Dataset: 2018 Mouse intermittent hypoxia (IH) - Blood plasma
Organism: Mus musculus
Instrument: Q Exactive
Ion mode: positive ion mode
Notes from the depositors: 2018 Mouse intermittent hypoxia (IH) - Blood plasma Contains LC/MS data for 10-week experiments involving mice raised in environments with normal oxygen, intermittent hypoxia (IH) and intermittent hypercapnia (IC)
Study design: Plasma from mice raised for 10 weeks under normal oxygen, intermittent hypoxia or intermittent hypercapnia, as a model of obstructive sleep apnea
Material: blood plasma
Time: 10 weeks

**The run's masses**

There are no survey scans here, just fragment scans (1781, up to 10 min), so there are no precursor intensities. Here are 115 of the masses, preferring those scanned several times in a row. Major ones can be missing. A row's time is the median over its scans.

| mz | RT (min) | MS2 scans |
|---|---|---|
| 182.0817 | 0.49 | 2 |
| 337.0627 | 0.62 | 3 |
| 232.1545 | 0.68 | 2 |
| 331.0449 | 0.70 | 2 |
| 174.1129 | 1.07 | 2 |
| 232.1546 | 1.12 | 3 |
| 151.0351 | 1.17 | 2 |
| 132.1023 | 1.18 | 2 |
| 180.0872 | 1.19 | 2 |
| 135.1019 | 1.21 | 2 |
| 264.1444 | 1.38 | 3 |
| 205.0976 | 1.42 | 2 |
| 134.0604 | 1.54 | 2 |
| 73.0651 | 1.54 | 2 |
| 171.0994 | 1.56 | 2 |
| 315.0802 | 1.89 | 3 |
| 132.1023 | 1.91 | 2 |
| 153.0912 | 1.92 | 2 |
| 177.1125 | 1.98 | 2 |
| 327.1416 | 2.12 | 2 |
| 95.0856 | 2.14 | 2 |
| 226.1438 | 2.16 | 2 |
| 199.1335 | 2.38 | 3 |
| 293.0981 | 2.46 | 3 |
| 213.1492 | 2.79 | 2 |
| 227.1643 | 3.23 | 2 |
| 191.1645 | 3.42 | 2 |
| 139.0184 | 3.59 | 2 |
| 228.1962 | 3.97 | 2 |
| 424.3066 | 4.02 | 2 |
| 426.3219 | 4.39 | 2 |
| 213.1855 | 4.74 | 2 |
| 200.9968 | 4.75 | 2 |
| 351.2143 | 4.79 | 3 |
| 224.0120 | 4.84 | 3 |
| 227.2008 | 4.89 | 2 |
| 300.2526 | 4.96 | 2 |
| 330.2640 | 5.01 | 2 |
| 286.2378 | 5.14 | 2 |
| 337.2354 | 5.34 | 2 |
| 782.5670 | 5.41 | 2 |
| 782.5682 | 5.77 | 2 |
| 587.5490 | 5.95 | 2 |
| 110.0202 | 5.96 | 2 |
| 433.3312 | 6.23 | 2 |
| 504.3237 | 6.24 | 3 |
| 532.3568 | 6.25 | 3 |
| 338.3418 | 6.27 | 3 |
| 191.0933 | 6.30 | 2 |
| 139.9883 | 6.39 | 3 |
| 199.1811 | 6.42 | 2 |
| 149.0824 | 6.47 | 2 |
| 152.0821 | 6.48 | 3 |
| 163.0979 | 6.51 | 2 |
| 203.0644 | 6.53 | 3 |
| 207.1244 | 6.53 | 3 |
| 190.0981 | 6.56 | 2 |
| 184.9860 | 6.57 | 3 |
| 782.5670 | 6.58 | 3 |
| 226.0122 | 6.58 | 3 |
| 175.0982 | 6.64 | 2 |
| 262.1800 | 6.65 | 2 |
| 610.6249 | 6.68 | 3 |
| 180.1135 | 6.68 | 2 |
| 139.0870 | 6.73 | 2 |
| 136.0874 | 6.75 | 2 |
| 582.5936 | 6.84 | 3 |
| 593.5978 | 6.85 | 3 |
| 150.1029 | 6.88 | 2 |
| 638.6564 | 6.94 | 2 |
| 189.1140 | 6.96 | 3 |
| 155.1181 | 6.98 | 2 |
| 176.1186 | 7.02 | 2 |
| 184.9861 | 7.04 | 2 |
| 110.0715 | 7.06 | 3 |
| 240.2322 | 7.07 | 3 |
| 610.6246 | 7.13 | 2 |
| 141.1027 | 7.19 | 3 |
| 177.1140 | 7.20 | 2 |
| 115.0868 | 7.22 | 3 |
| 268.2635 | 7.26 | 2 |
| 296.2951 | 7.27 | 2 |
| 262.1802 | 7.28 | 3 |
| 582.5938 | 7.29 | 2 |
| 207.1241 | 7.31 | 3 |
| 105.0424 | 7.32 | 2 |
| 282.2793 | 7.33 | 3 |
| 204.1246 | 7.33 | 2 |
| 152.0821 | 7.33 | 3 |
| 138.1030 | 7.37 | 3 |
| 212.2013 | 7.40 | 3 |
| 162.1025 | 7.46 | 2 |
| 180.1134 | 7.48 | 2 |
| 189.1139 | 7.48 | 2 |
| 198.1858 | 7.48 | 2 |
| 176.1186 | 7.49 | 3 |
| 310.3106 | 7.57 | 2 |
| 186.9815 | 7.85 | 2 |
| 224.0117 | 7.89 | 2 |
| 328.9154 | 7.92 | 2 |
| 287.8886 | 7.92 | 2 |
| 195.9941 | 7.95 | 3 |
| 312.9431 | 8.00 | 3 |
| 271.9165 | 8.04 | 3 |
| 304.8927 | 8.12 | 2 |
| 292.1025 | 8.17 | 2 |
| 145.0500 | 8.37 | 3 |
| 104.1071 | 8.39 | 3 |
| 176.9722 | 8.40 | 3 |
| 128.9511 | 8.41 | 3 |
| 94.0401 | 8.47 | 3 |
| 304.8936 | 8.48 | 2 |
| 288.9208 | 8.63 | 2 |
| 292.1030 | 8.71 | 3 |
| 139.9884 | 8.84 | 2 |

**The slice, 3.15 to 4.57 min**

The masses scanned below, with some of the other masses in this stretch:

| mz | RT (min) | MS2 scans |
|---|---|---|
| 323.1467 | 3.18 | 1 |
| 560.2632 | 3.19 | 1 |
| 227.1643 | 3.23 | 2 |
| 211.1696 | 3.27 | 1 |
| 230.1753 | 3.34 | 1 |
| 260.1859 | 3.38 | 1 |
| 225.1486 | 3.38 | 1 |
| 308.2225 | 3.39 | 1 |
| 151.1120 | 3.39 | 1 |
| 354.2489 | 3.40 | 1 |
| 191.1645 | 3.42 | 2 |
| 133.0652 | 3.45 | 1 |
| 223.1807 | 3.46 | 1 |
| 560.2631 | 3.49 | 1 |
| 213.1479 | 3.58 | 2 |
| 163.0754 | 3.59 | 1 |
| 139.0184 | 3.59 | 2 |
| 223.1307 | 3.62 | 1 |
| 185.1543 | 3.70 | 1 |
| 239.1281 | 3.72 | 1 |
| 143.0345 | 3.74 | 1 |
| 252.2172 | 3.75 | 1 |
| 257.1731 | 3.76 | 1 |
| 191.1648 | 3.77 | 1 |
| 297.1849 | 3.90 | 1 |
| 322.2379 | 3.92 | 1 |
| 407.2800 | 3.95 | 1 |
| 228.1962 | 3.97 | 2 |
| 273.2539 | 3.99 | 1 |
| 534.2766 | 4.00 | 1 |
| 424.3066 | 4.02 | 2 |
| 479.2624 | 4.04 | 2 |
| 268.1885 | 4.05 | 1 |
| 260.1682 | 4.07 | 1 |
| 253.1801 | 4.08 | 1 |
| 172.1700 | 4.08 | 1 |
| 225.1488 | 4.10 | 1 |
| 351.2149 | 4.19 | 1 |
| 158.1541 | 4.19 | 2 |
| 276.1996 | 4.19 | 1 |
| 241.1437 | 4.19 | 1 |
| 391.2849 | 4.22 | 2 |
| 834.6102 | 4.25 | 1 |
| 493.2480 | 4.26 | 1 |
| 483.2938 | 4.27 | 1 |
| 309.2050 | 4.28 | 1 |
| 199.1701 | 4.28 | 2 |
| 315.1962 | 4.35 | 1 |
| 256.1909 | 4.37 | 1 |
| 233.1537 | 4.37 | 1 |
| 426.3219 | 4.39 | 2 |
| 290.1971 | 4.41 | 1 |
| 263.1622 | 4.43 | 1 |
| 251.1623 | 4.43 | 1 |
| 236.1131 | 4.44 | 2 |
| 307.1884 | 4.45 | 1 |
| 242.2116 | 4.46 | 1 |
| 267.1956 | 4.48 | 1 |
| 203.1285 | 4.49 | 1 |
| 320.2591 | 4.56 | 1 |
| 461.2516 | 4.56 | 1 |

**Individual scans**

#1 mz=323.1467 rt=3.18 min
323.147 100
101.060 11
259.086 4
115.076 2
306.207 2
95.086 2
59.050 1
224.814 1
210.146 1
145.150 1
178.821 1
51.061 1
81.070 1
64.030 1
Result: C15H24NaO6+; most likely C15H24O6 as [M+Na]+. No structure assigned. Another ion of the same compound would help confirm this. (p = 0.92).
Peaks:
- 323.147: precursor
- 115.076: C6H11O2+
- 101.060: C5H9O2+
- 95.086: C7H11+
- 81.070: C6H9+
- 59.050: C3H7O+

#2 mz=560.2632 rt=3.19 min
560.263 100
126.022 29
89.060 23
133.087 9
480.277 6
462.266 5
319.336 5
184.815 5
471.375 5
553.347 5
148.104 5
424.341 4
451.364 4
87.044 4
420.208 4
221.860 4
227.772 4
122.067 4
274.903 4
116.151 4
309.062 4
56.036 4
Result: Fragments with one fitting formula: 133.087 C6H13O3+, 89.060 C4H9O2+, 87.044 C4H7O2+.

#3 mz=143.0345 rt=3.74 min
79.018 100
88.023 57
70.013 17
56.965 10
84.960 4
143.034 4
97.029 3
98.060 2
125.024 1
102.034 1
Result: Precursor loses CH2O2 + H2O to 79.018. Fragments with one fitting formula: 79.018 C5H3O+.

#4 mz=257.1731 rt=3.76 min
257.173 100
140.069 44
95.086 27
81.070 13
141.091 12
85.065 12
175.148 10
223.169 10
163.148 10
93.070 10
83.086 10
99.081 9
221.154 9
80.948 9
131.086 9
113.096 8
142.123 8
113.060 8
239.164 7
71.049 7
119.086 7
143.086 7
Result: C12H26NaO4+; most likely C12H26O4 as [M+Na]+. No structure assigned. (p = 0.88). Class: Organooxygen compounds. Another ion of the same compound would help confirm this.
Peaks:
- 257.173: precursor
- 163.148: C12H19+
- 141.091: C8H13O2+
- 119.086: C9H11+
- 113.096: C7H13O+
- 113.060: C6H9O2+
- 99.081: C6H11O+
- 95.086: C7H11+
- 93.070: C7H9+
- 85.065: C5H9O+
- 83.086: C6H11+
- 81.070: C6H9+
- 71.049: C4H7O+

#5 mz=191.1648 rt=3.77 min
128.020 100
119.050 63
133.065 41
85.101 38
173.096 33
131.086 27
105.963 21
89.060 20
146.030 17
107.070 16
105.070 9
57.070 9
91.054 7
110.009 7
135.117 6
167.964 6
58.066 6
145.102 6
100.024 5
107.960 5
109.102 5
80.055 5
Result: The ion is C10H23O3+. This scan alone may not settle the call. Much of the strong signal is not assigned to this ion.

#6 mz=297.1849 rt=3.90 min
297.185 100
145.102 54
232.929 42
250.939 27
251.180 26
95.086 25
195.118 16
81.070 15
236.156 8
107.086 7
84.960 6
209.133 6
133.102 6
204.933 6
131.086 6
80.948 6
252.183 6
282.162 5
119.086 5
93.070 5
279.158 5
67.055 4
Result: The ion is C20H25O2+. This scan alone may not settle the call. (p = 0.91).
Peaks:
- 297.185: precursor
- 251.180: C19H23+ loss of CH2O2
- 236.156: C18H20+•
- 209.133: C16H17+ loss of C4H8O2
- 195.118: C15H15+ loss of C5H10O2
- 145.102: C11H13+ loss of C9H12O2
- 133.102: C10H13+ loss of C10H12O2
- 131.086: C10H11+ loss of C10H14O2
- 119.086: C9H11+ loss of C11H14O2
- 107.086: C8H11+ loss of C12H14O2
- 95.086: C7H11+
- 93.070: C7H9+
- 81.070: C6H9+
- 67.055: C5H7+

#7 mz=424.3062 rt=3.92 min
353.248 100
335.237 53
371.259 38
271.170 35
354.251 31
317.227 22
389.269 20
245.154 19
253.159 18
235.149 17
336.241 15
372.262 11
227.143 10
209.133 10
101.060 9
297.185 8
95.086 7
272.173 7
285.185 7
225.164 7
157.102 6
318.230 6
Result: Tentatively 7-Ketodeoxycholic acid, CC(CCC(=O)O)C1CCC2C3C(=O)CC4CC(O)CCC4(C)C3CC(O)C12C (C24H38O5, [M+NH4]+). (p = 0.67). Class: Steroids and steroid derivatives.
Chance of each structure for C24H38O5 [M+NH4]+:
- 7-Ketodeoxycholic acid, CC(CCC(=O)O)C1CCC2C3C(=O)CC4CC(O)CCC4(C)C3CC(O)C12C (67%)
- other (33%)
Peaks:
- 389.269: C24H37O4+ loss of H2O + NH3
- 371.259: C24H35O3+ loss of 2 H2O + NH3
- 353.248: C24H33O2+
- 335.237: C24H31O+
- 227.143: C16H19O+
- 225.164: C17H21+
- 209.133: C16H17+
- 157.102: C12H13+
- 101.060: C5H9O2+
- 95.086: C7H11+

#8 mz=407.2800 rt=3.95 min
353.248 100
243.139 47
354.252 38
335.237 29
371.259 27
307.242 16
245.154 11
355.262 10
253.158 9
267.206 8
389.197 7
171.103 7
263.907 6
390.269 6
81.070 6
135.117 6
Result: Comes out with scan 7, and the two masses fit one molecule, C24H38O5, as [M+NH4]+ there and [M+H]+ here. From this scan alone: Tentatively 3-alpha-7-beta-12-keto, CC(CCC(=O)O)C1CCC2C3C(O)CC4CC(O)CCC4(C)C3CC(=O)C12C (C24H38O5, [M+H]+). (p = 0.57). Class: Steroids and steroid derivatives.
Chance of each structure for C24H38O5 [M+H]+:
- 3-alpha-7-beta-12-keto, CC(CCC(=O)O)C1CCC2C3C(O)CC4CC(O)CCC4(C)C3CC(=O)C12C (57%)
- 3alpha,12beta-Dihydroxy-11-oxo-5beta-cholan-24-oic Acid, CC(CCC(=O)O)C1CCC2C3CCC4CC(O)CCC4(C)C3C(=O)C(O)C12C (4%)
- 3alpha,9alpha-Dihydroxy-11-oxo-5beta-cholan-24-oic Acid, CC(CCC(=O)O)C1CCC2C3CCC4CC(O)CCC4(C)C3(O)C(=O)CC12C (3%)
- CC(CCC(=O)O)C1CCC2C3C(O)C(=O)C4CC(O)CCC4(C)C3CCC12C (3%)
- other (33%)
Peaks:
- 371.259: C24H35O3+ loss of 2 H2O
- 353.248: C24H33O2+ loss of 3 H2O
- 335.237: C24H31O+
- 307.242: C23H31+
- 245.154: C16H21O2+ loss of C8H18O3
- 135.117: C10H15+
- 81.070: C6H9+

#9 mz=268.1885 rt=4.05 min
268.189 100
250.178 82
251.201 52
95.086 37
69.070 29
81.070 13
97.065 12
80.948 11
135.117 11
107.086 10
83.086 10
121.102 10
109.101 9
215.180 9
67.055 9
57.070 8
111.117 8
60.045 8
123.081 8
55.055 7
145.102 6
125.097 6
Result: Precursor loses H2O to 250.178. Fragments with one fitting formula: 111.117 C8H15+, 83.086 C6H11+, 69.070 C5H9+, 67.055 C5H7+, 60.045 C2H6NO+, 57.070 C4H9+, 55.055 C4H7+.

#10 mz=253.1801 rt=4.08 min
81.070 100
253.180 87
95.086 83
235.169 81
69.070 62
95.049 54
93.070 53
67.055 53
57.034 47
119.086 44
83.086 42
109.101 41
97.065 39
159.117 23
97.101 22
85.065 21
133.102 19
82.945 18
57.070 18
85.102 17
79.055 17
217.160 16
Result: Precursor loses H2O to 235.169, 2 H2O to 217.160. Fragments with one fitting formula: 133.102 C10H13+, 119.086 C9H11+, 109.101 C8H13+, 97.101 C7H13+, 97.065 C6H9O+, 95.086 C7H11+, 95.049 C6H7O+, 93.070 C7H9+, 85.102 C6H13+, 85.065 C5H9O+, 83.086 C6H11+, 81.070 C6H9+, 79.055 C6H7+, 69.070 C5H9+, 67.055 C5H7+, 57.070 C4H9+, 57.034 C3H5O+.

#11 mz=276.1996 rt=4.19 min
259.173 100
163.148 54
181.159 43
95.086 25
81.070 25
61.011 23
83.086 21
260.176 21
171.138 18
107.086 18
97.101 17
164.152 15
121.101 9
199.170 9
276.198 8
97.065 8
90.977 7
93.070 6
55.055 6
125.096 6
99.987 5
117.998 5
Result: Precursor loses NH3 to 259.173. Tentative formulas, best first: C14H30NO2S+, score 0.87. The first would be C14H29NO2S as [M+H]+. Assuming C14H30NO2S+: assigned product ions: 259.173 C14H27O2S+, 199.170 C12H23O2+, 181.159 C12H21O+, 171.138 C10H19O2+, 163.148 C12H19+, 125.096 C8H13O+, 121.101 C9H13+, 107.086 C8H11+, 97.101 C7H13+, 97.065 C6H9O+, 95.086 C7H11+, 93.070 C7H9+, 83.086 C6H11+, 81.070 C6H9+, 61.011 C2H5S+, 55.055 C4H7+.

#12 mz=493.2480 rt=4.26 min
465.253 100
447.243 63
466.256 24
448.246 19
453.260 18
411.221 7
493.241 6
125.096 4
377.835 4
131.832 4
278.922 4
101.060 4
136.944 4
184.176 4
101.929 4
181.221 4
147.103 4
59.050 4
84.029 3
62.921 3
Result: Precursor loses CO to 465.253, CH2O2 to 447.243.

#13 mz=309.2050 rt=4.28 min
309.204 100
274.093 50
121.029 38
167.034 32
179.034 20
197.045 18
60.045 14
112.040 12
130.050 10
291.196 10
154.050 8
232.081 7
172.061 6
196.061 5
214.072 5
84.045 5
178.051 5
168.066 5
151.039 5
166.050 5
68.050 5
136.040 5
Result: Precursor loses H2O to 291.196. Fragments with one fitting formula: 84.045 C4H6NO+, 68.050 C4H6N+, 60.045 C2H6NO+.

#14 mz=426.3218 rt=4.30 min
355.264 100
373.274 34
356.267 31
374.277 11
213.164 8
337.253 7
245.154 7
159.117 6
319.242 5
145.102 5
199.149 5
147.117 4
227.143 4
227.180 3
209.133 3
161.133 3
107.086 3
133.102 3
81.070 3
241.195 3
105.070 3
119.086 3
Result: Level 2: cholic acid | C24H40O5 | [M+NH4]+ | CC(CCC(=O)O)C1CCC2C3C(O)CC4CC(O)CCC4(C)C3CC(O)C12C Regioisomers cannot be ruled out by MS2.
Peaks:
- 373.274: C24H37O3+ loss of 2 H2O + NH3
- 355.264: C24H35O2+
- 337.253: C24H33O+
- 227.180: C17H23+
- 227.143: C16H19O+
- 213.164: C16H21+
- 209.133: C16H17+
- 199.149: C15H19+
- 161.133: C12H17+
- 159.117: C12H15+
- 147.117: C11H15+
- 145.102: C11H13+
- 133.102: C10H13+
- 119.086: C9H11+
- 107.086: C8H11+
- 105.070: C8H9+
- 81.070: C6H9+

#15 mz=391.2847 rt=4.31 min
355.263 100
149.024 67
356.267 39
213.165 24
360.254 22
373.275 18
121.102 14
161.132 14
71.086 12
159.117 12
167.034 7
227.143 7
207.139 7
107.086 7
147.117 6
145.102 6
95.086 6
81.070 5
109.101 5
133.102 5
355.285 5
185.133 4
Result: C24H39O4+; most likely C24H40O5 as [M+H-H2O]+. No structure assigned. (p = 0.77). Class: Steroids and steroid derivatives.
Chance of each structure:
- 3alpha,12beta-Dihydroxy-5beta-chol-9(11)-en-24-oic Acid, CC(CCC(=O)O)C1CCC2C3CCC4CC(O)CCC4(C)C3=CC(O)C12C as [M+H]+ (14%)
- 3beta-Hydroxy-11-oxo-5beta-cholan-24-oic Acid, CC(CCC(=O)O)C1CCC2C3CCC4CC(O)CCC4(C)C3C(=O)CC12C as [M+H]+ (4%)
- CC(CCC(=O)O)C1CCC2C3C(O)CC4CC(O)CCC4(C)C3C(O)CC12C as [M+H-H2O]+ (4%)
- cholic acid, CC(CCC(=O)O)C1CCC2C3C(O)CC4CC(O)CCC4(C)C3CC(O)C12C as [M+H-H2O]+ (3%)
- other (75%)
Peaks:
- 373.275: C24H37O3+ loss of H2O
- 355.263: C24H35O2+ loss of 2 H2O
- 213.165: C16H21+ loss of C8H18O4
- 207.139: C13H19O2+ loss of C11H20O2
- 185.133: C14H17+
- 167.034: C8H7O4+
- 161.132: C12H17+
- 159.117: C12H15+
- 149.024: C8H5O3+
- 147.117: C11H15+
- 145.102: C11H13+
- 133.102: C10H13+
- 121.102: C9H13+
- 109.101: C8H13+
- 107.086: C8H11+
- 95.086: C7H11+
- 81.070: C6H9+
- 71.086: C5H11+

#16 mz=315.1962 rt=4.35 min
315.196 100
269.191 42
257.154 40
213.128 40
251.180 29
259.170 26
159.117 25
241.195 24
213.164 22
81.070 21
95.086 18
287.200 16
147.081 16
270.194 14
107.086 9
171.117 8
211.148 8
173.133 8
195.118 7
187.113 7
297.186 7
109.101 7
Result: The ion is C20H27O3+. (p = 1.00). Class: Prenol lipids.
Peaks:
- 315.196: precursor
- 297.186: C20H25O2+ loss of H2O
- 269.191: C19H25O+ loss of CH2O2
- 259.170: C17H23O2+ loss of C3H4O
- 257.154: C17H21O2+ loss of C3H6O
- 251.180: C19H23+ loss of CH2O2 + H2O
- 241.195: C18H25+ loss of C2H2O3
- 213.164: C16H21+ loss of C4H6O3
- 213.128: C15H17O+ loss of C5H10O2
- 211.148: C16H19+ loss of C4H8O3
- 195.118: C15H15+ loss of C5H12O3
- 187.113: C13H15O+ loss of C7H12O2
- 173.133: C13H17+ loss of C7H10O3
- 171.117: C13H15+ loss of C7H12O3
- 159.117: C12H15+ loss of C8H12O3
- 147.081: C10H11O+ loss of C10H16O2
- 109.101: C8H13+
- 107.086: C8H11+
- 95.086: C7H11+
- 81.070: C6H9+

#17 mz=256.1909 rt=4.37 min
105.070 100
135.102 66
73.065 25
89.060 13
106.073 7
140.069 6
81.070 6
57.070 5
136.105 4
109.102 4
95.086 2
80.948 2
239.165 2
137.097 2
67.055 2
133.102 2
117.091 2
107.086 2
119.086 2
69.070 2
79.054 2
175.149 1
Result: The ion is C14H26NO3+. (p = 1.00). Class: Benzene and substituted derivatives.
Peaks:
- 135.102: C6H15O3+ loss of C8H11N
- 109.102: C8H13+ loss of C6H13NO3
- 105.070: C8H9+
- 81.070: C6H9+ loss of C8H17NO3
- 73.065: C4H9O+ loss of C10H17NO2
- 57.070: C4H9+ loss of C10H17NO3

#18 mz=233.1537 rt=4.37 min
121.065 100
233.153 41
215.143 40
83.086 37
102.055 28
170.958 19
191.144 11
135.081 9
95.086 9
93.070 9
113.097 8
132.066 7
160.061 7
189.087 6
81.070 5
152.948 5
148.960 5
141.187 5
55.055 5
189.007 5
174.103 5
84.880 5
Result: The ion is C15H21O2+. (p = 1.00).
Peaks:
- 233.153: precursor
- 215.143: C15H19O+ loss of H2O
- 191.144: C13H19O+ loss of C2H2O
- 135.081: C9H11O+ loss of C6H10O
- 121.065: C8H9O+ loss of C7H12O
- 113.097: C7H13O+ loss of C8H8O
- 95.086: C7H11+ loss of C8H10O2
- 93.070: C7H9+ loss of C8H12O2
- 83.086: C6H11+ loss of C9H10O2
- 81.070: C6H9+ loss of C9H12O2
- 55.055: C4H7+ loss of C11H14O2

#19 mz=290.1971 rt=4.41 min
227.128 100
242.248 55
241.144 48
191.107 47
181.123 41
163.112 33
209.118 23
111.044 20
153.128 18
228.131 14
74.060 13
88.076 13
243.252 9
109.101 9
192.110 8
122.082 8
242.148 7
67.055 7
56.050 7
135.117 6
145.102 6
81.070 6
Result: C14H28NO5+; most likely C14H24O5 as [M+NH4]+. No structure assigned. (p = 0.96).
Peaks:
- 241.144: C13H21O4+
- 227.128: C12H19O4+
- 209.118: C12H17O3+
- 191.107: C12H15O2+
- 181.123: C11H17O2+
- 163.112: C11H15O+
- 153.128: C10H17O+ loss of C4H11NO4
- 145.102: C11H13+
- 135.117: C10H15+
- 111.044: C6H7O2+
- 109.101: C8H13+ loss of C6H15NO5
- 81.070: C6H9+
- 67.055: C5H7+

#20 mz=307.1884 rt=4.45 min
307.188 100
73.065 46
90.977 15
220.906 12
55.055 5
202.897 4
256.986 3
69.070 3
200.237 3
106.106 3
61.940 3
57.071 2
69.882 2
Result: The ion is C16H28NaO4+. Another ion of the same compound would help confirm this. (p = 0.98).
Peaks:
- 307.188: precursor
- 73.065: C4H9O+
- 69.070: C5H9+
- 57.071: C4H9+
- 55.055: C4H7+

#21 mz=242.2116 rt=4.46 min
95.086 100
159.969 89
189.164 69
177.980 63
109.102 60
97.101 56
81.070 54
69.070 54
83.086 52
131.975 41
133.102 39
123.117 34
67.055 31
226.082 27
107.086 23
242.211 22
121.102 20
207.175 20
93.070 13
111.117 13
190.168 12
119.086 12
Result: The ion is C14H28NO2+. (p = 0.93).
Peaks:
- 242.211: precursor
- 207.175: C14H23O+ loss of H2O + NH3
- 189.164: C14H21+ loss of 2 H2O + NH3
- 133.102: C10H13+
- 123.117: C9H15+ loss of C5H13NO2
- 121.102: C9H13+
- 119.086: C9H11+
- 111.117: C8H15+ loss of C6H13NO2
- 109.102: C8H13+ loss of C6H15NO2
- 107.086: C8H11+
- 97.101: C7H13+ loss of C7H15NO2
- 95.086: C7H11+ loss of C7H17NO2
- 93.070: C7H9+
- 83.086: C6H11+ loss of C8H17NO2
- 81.070: C6H9+ loss of C8H19NO2
- 69.070: C5H9+ loss of C9H19NO2
- 67.055: C5H7+ loss of C9H21NO2

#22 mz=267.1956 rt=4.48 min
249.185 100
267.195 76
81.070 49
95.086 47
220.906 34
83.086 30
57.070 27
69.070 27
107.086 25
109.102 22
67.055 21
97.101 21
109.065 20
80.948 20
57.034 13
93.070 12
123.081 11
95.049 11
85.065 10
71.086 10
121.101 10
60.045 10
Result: The ion is C16H27O3+. (p = 1.00).
Peaks:
- 267.195: precursor
- 249.185: C16H25O2+ loss of H2O
- 123.081: C8H11O+ loss of C8H16O2
- 121.101: C9H13+ loss of C7H14O3
- 109.102: C8H13+ loss of C8H14O3
- 109.065: C7H9O+ loss of C9H18O2
- 107.086: C8H11+ loss of C8H16O3
- 97.101: C7H13+ loss of C9H14O3
- 95.086: C7H11+ loss of C9H16O3
- 95.049: C6H7O+ loss of C10H20O2
- 93.070: C7H9+ loss of C9H18O3
- 85.065: C5H9O+ loss of C11H18O2
- 83.086: C6H11+ loss of C10H16O3
- 81.070: C6H9+ loss of C10H18O3
- 71.086: C5H11+ loss of C11H16O3
- 69.070: C5H9+ loss of C11H18O3
- 67.055: C5H7+
- 57.070: C4H9+
- 57.034: C3H5O+

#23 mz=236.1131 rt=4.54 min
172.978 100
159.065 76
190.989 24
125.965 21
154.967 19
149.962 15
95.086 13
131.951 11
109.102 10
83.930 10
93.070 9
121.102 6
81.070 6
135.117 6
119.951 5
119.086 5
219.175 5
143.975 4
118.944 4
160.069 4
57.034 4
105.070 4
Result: The ion is C9H18NO6+. Much of the strong signal is not assigned to this ion.

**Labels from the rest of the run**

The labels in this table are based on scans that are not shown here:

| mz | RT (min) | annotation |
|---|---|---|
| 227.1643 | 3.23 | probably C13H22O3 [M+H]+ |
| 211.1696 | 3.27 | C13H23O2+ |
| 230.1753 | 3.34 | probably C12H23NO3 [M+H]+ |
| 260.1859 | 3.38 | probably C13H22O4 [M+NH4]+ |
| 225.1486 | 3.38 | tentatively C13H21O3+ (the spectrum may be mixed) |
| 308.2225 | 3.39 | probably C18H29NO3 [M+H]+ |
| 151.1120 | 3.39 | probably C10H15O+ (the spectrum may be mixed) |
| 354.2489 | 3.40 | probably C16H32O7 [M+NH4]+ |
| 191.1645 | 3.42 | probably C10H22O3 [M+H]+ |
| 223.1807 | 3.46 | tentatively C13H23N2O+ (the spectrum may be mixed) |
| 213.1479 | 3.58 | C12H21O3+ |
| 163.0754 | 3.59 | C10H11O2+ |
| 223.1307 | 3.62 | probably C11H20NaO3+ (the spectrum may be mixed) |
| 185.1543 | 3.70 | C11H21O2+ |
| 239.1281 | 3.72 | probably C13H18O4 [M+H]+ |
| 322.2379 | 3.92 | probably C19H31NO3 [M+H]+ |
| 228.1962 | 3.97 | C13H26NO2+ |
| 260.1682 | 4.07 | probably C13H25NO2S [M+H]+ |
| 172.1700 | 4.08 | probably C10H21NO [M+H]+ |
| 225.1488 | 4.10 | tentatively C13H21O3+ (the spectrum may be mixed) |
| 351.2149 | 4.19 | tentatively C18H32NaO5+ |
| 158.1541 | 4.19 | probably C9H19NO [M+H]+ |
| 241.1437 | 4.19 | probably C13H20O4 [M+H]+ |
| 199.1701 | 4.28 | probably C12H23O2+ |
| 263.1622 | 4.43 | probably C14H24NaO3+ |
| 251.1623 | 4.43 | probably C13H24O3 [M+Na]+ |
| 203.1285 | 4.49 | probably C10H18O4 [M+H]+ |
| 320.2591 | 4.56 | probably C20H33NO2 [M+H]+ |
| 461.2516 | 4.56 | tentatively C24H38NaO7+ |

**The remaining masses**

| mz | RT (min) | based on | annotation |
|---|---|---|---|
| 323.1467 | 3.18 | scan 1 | probably C15H24O6 [M+Na]+ |
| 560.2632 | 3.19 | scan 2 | no label |
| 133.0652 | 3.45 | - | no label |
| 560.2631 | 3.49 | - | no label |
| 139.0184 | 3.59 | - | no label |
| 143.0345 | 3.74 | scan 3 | no label |
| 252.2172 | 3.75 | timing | probably [M+NH4]+ of the molecule that gives 257.1731 (C12H26O4) |
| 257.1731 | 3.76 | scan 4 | probably C12H26O4 [M+Na]+ |
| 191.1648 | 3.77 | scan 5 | probably C10H23O3+ (the spectrum may be mixed) |
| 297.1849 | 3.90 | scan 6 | probably C20H25O2+ |
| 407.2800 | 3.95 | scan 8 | tentatively 3-alpha-7-beta-12-keto, C24H38O5 [M+H]+ |
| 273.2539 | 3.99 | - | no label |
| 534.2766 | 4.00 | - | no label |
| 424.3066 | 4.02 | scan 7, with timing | tentatively 7-Ketodeoxycholic acid, C24H38O5 [M+NH4]+, though it may just be [M+NH4]+ of the molecule that gives 407.2800 (tentatively 3-alpha-7-beta-12-keto) |
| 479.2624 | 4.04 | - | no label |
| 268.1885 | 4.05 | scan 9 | no label |
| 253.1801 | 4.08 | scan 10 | no label |
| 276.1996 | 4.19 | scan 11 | no label |
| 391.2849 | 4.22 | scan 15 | probably C24H40O5 [M+H-H2O]+ |
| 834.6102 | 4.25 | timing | probably [2M+NH4]+ of the molecule that gives 391.2849 (C24H40O5) |
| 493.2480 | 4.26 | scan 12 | no label |
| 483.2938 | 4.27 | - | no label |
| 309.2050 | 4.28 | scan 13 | no label |
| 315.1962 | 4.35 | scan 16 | C20H27O3+ |
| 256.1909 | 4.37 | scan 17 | C14H26NO3+ |
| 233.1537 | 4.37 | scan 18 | C15H21O2+ |
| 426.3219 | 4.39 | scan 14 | putatively cholic acid, C24H40O5 [M+NH4]+ |
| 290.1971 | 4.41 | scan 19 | probably C14H24O5 [M+NH4]+ |
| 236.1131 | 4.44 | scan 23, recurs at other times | probably C9H18NO6+ (the spectrum may be mixed) (perhaps background, or a peak's tail) |
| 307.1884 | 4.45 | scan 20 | probably C16H28NaO4+ |
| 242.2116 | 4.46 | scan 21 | C14H28NO2+ |
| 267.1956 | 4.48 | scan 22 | C16H27O3+ |

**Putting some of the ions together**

- At 3.76 min, 2 masses probably come from one molecule, C12H26O4: 257.1731 [M+Na]+ and 252.2172 [M+NH4]+.
- At 4.22 min, 2 masses probably come from one molecule, C24H40O5: 391.2849 [M+H-H2O]+ and 834.6102 [2M+NH4]+.